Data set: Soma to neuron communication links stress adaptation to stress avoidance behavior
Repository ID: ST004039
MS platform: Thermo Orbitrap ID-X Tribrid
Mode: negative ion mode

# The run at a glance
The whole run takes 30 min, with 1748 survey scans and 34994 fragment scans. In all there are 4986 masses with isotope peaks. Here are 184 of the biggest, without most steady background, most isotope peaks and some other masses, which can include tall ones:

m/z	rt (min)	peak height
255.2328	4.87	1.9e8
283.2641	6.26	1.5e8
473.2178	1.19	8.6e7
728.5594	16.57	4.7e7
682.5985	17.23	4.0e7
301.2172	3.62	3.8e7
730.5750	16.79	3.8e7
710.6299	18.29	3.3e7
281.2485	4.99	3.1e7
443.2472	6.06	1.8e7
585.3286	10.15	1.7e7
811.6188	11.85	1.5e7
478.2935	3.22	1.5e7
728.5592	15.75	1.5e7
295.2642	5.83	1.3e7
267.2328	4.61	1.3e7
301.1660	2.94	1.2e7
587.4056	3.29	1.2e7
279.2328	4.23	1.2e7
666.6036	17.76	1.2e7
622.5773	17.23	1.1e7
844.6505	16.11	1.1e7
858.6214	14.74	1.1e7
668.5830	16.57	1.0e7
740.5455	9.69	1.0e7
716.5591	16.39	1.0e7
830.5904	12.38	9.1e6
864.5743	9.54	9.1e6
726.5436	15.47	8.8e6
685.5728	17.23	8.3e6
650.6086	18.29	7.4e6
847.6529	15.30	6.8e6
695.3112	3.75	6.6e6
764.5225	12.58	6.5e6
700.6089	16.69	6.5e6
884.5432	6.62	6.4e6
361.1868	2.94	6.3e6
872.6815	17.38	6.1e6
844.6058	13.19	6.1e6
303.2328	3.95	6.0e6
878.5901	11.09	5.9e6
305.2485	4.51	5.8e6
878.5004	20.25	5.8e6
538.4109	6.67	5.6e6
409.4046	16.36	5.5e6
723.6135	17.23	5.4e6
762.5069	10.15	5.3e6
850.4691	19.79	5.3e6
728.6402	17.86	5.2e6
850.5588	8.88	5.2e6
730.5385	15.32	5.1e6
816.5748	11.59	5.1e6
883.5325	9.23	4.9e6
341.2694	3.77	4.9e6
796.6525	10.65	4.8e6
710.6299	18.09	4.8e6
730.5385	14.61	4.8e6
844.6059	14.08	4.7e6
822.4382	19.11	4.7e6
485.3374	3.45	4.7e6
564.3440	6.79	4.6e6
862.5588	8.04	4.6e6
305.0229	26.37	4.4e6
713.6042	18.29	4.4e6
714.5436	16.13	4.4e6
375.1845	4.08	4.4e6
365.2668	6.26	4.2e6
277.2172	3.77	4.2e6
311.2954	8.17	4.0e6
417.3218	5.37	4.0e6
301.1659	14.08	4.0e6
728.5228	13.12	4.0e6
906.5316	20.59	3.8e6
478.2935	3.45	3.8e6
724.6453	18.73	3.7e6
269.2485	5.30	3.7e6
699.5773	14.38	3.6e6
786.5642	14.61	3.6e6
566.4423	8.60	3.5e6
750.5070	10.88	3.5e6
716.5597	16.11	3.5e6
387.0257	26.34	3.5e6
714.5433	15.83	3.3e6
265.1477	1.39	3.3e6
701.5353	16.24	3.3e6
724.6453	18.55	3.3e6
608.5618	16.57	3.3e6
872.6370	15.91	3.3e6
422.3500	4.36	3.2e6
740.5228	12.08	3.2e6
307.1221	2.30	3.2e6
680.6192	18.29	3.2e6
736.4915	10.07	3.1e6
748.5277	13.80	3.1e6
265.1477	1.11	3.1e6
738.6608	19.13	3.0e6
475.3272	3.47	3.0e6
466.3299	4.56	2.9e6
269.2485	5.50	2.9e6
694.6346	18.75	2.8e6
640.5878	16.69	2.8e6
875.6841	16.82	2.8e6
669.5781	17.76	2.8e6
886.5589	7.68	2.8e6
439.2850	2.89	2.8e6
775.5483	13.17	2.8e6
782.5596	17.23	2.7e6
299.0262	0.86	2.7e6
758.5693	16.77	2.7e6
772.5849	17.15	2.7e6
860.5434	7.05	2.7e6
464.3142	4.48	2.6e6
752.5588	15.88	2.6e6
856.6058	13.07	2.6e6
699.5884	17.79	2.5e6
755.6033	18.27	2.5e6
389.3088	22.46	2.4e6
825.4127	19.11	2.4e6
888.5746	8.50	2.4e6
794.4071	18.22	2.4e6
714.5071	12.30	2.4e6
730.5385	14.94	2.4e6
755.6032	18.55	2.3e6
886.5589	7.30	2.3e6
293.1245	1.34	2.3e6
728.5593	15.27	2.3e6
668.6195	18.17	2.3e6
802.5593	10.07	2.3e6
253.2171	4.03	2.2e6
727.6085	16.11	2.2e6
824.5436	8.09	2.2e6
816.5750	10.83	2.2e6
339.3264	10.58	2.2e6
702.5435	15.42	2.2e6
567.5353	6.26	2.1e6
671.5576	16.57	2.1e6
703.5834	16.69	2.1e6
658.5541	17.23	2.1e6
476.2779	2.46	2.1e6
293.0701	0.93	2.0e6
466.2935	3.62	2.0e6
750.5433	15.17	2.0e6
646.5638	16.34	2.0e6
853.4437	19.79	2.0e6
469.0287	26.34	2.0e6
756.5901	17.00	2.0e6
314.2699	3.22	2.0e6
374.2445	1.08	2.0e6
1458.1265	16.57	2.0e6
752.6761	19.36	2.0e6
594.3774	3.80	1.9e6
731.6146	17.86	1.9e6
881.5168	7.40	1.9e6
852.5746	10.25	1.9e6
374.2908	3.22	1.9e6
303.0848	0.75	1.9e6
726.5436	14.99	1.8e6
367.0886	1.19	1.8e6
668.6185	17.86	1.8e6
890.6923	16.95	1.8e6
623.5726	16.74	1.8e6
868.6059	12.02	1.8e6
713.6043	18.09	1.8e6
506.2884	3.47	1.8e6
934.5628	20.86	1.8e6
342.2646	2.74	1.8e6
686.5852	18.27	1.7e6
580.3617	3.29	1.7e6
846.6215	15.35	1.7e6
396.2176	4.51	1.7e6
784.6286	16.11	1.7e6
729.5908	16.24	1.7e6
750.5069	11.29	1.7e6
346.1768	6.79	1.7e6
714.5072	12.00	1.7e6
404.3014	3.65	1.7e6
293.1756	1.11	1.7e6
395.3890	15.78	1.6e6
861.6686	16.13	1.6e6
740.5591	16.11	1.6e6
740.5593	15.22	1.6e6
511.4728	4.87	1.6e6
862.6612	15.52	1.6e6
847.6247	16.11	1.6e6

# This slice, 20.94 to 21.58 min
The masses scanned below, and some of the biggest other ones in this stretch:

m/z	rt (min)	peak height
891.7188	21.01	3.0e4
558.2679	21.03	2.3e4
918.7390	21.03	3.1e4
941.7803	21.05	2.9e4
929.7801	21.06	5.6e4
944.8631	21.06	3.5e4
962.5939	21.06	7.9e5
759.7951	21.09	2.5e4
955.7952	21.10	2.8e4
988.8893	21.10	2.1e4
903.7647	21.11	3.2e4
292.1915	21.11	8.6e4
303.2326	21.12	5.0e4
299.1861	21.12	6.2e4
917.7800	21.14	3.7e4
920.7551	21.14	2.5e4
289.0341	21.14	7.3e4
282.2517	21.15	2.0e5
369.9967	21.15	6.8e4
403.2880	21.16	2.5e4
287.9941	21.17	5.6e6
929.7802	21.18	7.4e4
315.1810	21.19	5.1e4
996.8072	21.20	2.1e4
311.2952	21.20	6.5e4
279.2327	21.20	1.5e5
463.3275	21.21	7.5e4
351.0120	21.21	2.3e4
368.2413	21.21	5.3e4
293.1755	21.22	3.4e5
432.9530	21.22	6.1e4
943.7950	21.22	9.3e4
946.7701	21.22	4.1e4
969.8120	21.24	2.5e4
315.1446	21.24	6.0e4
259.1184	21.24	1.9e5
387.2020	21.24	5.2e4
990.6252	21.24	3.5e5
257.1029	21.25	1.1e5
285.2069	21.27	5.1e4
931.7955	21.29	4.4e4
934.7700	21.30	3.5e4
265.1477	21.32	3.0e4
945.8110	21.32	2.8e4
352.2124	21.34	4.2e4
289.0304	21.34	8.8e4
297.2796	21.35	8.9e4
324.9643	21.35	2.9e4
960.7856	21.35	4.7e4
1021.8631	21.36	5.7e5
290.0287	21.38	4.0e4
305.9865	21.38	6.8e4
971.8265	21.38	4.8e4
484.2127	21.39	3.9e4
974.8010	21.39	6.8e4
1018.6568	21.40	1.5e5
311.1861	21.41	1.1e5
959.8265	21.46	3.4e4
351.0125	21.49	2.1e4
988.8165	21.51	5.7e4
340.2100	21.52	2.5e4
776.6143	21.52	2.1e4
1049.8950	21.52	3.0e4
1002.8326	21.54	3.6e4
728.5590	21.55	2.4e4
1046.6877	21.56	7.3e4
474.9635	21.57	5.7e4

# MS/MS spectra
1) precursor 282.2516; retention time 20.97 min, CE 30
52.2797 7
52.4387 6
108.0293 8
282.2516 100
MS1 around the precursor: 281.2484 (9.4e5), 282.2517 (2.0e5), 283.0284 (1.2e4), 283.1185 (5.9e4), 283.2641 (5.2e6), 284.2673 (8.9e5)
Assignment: Tentative composition C18H33O2-. What was isolated is the M+1 isotope of that ion.

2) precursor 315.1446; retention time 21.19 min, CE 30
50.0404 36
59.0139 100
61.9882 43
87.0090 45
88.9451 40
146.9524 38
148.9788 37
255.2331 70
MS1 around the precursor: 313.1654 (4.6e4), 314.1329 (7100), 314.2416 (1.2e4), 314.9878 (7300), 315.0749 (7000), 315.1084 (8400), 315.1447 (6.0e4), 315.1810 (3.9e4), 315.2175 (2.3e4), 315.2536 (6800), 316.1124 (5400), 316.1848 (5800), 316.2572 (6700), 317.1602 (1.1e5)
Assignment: Composition C15H23O7-; not identified further. Another ion of the same compound would help confirm this. Much of the strong signal is not assigned to this ion. The spectrum may be mixed.

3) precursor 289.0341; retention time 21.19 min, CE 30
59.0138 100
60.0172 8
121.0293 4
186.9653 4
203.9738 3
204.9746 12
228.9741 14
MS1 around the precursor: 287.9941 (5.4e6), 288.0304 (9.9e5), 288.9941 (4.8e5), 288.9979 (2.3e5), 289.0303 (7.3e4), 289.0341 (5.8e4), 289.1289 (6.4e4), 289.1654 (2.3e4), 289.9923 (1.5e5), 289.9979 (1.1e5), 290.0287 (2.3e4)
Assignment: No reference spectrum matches. Ranked ion formulas (unconfirmed): C9H10ClN4O5-, score 0.39. The spectrum may be mixed.

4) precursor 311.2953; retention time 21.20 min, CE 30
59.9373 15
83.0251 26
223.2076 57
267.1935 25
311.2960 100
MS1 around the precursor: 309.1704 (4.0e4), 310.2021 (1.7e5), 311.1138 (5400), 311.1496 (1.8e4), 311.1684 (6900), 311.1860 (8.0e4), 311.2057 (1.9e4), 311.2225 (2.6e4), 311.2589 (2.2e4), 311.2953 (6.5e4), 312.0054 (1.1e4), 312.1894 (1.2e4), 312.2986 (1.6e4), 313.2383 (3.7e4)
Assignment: Ion C20H39O2-, likely [M-H]- of C20H40O2; structure open. The spectrum may be mixed.

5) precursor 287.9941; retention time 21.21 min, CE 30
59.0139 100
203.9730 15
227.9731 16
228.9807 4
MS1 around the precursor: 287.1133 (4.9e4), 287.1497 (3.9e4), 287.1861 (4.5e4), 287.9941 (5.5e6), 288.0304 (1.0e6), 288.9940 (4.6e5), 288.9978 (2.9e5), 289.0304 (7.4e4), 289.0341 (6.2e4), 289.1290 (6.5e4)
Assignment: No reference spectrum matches. Ranked ion formulas (unconfirmed): C8H8N3O5P2-, score 0.66. The first would be C8H9N3O5P2 as [M-H]-. If C8H8N3O5P2-: fragment formulas: 227.9731 C6H4N3O3P2-, 203.9730 C4H4N3O3P2-, 59.0139 C2H3O2-. Precursor loses C2H4O2 to 227.9731.

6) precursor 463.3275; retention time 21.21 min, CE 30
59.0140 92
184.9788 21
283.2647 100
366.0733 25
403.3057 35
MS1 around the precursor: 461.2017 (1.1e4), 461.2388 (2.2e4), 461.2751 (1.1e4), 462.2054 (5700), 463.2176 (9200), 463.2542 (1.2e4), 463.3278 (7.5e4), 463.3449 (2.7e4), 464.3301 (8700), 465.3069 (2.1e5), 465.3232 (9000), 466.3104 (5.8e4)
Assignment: Tentative composition C24H47O8-. A better scan would help confirm this.
Assigned peaks:
- 59.0140 = C2H3O2-
- 283.2647 = C18H35O2-
- 403.3057 = C22H43O6- (loss of C2H4O2)

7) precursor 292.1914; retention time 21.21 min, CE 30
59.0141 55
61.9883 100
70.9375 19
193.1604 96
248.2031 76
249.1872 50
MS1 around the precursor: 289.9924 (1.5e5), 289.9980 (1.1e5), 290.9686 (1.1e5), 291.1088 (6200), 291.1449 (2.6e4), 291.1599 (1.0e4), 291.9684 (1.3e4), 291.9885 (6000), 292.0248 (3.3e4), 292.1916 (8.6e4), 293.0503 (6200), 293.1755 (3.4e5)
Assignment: Composition C17H26NO3-; not identified further. A better scan would help confirm this.
Assigned peaks:
- 59.0141 = C2H3O2-
- 193.1604 = C13H21O- (loss of C4H5NO2)

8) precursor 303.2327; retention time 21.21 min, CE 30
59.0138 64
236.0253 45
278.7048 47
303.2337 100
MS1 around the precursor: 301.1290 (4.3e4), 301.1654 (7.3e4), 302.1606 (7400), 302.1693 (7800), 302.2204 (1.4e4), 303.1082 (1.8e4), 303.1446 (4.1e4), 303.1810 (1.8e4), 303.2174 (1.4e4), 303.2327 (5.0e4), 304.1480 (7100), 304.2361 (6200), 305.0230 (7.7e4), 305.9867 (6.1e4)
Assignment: Tentative composition C20H31O2-. A better scan would help confirm this. The spectrum may be mixed.

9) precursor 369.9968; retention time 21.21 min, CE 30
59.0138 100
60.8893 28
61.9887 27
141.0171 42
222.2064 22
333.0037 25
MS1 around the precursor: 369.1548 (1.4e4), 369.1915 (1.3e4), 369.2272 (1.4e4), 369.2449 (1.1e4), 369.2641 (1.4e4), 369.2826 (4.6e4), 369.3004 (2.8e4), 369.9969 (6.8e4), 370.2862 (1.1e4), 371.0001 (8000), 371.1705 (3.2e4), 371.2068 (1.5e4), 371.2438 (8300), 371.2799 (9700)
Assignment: Tentative composition C13H6F6NO3S-. A better scan would help confirm this. The spectrum may be mixed.
Assigned peaks:
- 59.0138 = C2H3O2-

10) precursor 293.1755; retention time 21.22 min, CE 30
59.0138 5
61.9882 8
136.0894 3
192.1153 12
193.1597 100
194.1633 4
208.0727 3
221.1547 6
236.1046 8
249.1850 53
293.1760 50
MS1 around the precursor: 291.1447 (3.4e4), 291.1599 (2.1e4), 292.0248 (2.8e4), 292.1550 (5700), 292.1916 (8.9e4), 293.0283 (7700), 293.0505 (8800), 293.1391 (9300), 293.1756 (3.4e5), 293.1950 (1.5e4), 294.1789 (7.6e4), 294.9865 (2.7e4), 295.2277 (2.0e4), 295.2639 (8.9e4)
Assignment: Ion C17H25O4-, likely [M-H]- of C17H26O4; structure open.
Assigned peaks:
- 59.0138 = C2H3O2-
- 192.1153 = C12H16O2-•
- 193.1597 = C13H21O-
- 221.1547 = C14H21O2- (loss of C3H4O2)
- 249.1850 = C16H25O2- (loss of CO2)
- 293.1760 = C17H25O4- (precursor)

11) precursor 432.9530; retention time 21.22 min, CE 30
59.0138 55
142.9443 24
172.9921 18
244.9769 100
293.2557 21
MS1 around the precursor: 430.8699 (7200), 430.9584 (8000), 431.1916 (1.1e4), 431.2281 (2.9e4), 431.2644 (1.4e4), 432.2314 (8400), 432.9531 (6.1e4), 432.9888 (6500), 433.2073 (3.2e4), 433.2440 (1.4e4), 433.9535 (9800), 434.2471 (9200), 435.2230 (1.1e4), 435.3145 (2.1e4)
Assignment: Reads as inorganic or metal-containing ion. A better scan would help confirm this. The spectrum may be mixed.

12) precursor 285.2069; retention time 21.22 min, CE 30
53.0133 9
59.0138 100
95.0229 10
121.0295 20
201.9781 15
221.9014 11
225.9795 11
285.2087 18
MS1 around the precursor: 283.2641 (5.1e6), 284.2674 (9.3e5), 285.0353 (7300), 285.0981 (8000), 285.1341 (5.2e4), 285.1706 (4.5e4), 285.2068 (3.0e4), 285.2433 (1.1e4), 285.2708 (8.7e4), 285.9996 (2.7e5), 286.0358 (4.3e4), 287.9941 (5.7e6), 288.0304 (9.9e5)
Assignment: Composition C16H29O4-; not identified further. A better scan would help confirm this. The spectrum may be mixed.
Assigned peaks:
- 59.0138 = C2H3O2-
- 121.0295 = C7H5O2-
- 285.2087 = C16H29O4- (precursor)

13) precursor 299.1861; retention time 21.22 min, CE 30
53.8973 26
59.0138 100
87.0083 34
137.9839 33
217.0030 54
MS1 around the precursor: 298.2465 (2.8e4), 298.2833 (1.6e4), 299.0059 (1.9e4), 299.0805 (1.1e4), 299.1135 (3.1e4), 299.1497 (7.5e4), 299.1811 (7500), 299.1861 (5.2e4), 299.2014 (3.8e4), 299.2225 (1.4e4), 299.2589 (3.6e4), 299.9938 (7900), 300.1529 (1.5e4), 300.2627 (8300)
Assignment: Tentative composition C16H27O5-. The spectrum may be mixed.
Assigned peaks:
- 59.0138 = C2H3O2-
- 87.0083 = C3H3O3-

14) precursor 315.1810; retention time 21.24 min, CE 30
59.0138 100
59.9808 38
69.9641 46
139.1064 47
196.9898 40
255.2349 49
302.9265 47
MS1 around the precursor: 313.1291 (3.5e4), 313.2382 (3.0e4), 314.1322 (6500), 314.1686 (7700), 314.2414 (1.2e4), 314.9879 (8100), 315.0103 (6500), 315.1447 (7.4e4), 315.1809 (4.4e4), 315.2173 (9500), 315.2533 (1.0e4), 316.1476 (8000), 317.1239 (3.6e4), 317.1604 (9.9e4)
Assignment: Tentative composition C16H27O6-. Much of the strong signal is not assigned to this ion. The spectrum may be mixed.

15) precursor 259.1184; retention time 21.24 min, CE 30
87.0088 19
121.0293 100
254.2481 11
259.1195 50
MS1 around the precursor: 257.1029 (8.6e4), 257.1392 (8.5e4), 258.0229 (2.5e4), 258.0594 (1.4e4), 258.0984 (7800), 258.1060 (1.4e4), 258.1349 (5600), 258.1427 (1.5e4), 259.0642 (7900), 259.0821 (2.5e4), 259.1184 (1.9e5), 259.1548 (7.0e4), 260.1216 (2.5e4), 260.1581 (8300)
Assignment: Tentative composition C12H19O6-.
Assigned peaks:
- 87.0088 = C3H3O3-
- 121.0293 = C7H5O2-
- 259.1195 = C12H19O6- (precursor)

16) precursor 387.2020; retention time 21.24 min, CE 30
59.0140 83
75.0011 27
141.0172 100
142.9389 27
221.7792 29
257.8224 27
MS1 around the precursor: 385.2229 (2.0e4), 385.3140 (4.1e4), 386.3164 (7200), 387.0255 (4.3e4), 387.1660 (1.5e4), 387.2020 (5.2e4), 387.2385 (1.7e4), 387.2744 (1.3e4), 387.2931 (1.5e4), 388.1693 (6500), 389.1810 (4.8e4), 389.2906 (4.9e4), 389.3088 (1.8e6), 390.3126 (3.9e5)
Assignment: Tentative composition C19H31O8-. A better scan would help confirm this. Much of the strong signal is not assigned to this ion. The spectrum may be mixed.

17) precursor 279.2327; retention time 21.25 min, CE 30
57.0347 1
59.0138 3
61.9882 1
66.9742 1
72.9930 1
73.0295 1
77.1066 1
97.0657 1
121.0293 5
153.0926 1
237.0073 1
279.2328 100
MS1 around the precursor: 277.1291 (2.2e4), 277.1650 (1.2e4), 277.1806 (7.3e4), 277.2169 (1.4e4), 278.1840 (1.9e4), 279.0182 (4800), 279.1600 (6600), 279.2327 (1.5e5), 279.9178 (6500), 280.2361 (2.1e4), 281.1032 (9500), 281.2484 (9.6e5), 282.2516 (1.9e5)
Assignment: Composition C18H31O2-; not identified further.

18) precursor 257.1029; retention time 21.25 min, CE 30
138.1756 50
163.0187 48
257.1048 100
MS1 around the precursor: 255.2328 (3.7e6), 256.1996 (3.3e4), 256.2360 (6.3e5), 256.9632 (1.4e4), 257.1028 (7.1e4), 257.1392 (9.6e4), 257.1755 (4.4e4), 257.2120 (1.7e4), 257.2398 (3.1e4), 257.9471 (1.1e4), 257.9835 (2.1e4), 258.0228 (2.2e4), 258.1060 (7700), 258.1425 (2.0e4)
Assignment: Composition C12H17O6-; not identified further. A better scan would help confirm this. The spectrum may be mixed.

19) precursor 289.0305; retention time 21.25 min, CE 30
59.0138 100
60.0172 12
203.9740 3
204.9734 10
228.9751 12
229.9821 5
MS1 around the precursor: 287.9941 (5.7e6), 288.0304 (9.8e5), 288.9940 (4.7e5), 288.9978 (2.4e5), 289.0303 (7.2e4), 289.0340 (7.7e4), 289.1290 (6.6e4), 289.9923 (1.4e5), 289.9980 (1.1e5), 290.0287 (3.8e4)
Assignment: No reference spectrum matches. No formula scored well. The spectrum may be mixed.

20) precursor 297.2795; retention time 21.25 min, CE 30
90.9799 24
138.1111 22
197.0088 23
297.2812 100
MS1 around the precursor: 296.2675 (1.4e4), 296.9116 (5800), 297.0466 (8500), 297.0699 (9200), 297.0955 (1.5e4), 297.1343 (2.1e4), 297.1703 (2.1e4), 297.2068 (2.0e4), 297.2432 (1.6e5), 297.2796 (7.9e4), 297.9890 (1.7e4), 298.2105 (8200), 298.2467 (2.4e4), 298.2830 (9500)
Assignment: Tentative composition C19H37O2-. The spectrum may be mixed.

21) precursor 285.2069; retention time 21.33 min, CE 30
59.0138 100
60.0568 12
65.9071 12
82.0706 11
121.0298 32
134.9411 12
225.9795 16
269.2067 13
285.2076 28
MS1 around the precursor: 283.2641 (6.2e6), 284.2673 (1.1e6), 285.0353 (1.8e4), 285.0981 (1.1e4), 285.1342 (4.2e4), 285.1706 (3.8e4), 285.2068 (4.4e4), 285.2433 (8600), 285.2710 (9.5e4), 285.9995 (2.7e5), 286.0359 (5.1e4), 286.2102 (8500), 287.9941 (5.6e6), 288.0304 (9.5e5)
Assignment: Composition C16H29O4-; not identified further. A better scan would help confirm this. The spectrum may be mixed.
Assigned peaks:
- 59.0138 = C2H3O2-
- 121.0298 = C7H5O2-
- 285.2076 = C16H29O4- (precursor)

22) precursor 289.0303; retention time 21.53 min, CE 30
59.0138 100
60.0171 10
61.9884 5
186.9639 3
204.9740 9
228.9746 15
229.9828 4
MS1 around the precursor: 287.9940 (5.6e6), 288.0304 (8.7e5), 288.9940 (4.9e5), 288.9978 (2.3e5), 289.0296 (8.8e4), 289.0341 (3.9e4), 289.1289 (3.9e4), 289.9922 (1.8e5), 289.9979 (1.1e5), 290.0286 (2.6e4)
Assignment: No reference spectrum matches. Ranked ion formulas (unconfirmed): C9H9N2O9-, score 0.26. The spectrum may be mixed.

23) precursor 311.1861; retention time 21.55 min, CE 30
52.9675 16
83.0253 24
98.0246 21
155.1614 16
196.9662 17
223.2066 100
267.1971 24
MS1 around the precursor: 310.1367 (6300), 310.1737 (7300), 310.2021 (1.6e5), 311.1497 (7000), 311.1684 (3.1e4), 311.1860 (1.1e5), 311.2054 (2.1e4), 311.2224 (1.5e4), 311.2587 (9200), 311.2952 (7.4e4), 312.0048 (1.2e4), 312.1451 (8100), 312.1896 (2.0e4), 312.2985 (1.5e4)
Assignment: Composition C17H27O5-; not identified further. A better scan would help confirm this. The spectrum may be mixed.
Assigned peaks:
- 223.2066 = C15H27O- (loss of C2O4)
- 267.1971 = C16H27O3- (loss of CO2)

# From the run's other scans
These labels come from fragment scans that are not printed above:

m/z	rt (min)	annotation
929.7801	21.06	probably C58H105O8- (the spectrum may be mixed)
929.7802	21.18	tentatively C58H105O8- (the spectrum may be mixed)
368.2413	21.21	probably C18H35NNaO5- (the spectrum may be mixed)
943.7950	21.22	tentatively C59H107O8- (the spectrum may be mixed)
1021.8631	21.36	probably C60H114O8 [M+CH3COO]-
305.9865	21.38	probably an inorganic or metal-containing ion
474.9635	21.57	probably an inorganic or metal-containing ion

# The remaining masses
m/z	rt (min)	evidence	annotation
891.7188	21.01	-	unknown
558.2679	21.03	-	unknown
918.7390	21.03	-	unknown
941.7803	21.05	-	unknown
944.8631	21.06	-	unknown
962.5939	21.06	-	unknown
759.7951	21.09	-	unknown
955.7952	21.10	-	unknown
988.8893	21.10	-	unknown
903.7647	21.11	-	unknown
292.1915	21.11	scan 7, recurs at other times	probably C17H26NO3- (perhaps background, or a peak's tail)
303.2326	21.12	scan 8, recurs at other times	tentatively C20H31O2- (the spectrum may be mixed) (perhaps background, or a peak's tail)
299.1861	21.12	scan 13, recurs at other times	tentatively C16H27O5- (the spectrum may be mixed) (perhaps background, or a peak's tail)
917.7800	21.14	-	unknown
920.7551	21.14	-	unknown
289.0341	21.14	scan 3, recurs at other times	unknown (perhaps background, or a peak's tail)
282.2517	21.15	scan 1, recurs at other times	perhaps an isotope peak of C18H33O2- (perhaps background, or a peak's tail)
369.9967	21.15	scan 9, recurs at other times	tentatively C13H6F6NO3S- (the spectrum may be mixed) (perhaps background, or a peak's tail)
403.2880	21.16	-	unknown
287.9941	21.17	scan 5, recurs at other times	unknown (perhaps background, or a peak's tail)
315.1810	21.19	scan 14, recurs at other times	tentatively C16H27O6- (the spectrum may be mixed) (perhaps background, or a peak's tail)
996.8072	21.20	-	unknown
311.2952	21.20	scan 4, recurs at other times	probably C20H40O2 [M-H]- (the spectrum may be mixed) (perhaps background, or a peak's tail)
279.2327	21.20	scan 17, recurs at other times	probably C18H31O2- (perhaps background, or a peak's tail)
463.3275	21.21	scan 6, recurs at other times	tentatively C24H47O8- (perhaps background, or a peak's tail)
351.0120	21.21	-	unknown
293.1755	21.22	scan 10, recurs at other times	probably C17H26O4 [M-H]- (perhaps background, or a peak's tail)
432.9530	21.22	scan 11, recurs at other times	probably an inorganic or metal-containing ion (perhaps background, or a peak's tail)
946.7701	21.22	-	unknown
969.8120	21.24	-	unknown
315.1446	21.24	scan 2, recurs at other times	probably C15H23O7- (the spectrum may be mixed) (perhaps background, or a peak's tail)
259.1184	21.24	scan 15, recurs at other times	tentatively C12H19O6- (perhaps background, or a peak's tail)
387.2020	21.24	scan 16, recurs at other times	tentatively C19H31O8- (the spectrum may be mixed) (perhaps background, or a peak's tail)
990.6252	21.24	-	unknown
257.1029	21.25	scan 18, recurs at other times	probably C12H17O6- (the spectrum may be mixed) (perhaps background, or a peak's tail)
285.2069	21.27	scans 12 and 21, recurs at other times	probably C16H29O4- (the spectrum may be mixed) (perhaps background, or a peak's tail)
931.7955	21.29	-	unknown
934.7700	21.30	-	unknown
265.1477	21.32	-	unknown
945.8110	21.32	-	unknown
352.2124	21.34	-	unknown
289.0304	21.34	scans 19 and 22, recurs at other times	unknown (perhaps background, or a peak's tail)
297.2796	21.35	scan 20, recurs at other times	tentatively C19H37O2- (the spectrum may be mixed) (perhaps background, or a peak's tail)
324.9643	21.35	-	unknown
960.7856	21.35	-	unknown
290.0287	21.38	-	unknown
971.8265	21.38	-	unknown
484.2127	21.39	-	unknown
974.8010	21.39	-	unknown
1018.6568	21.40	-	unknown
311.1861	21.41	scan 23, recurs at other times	probably C17H27O5- (the spectrum may be mixed) (perhaps background, or a peak's tail)
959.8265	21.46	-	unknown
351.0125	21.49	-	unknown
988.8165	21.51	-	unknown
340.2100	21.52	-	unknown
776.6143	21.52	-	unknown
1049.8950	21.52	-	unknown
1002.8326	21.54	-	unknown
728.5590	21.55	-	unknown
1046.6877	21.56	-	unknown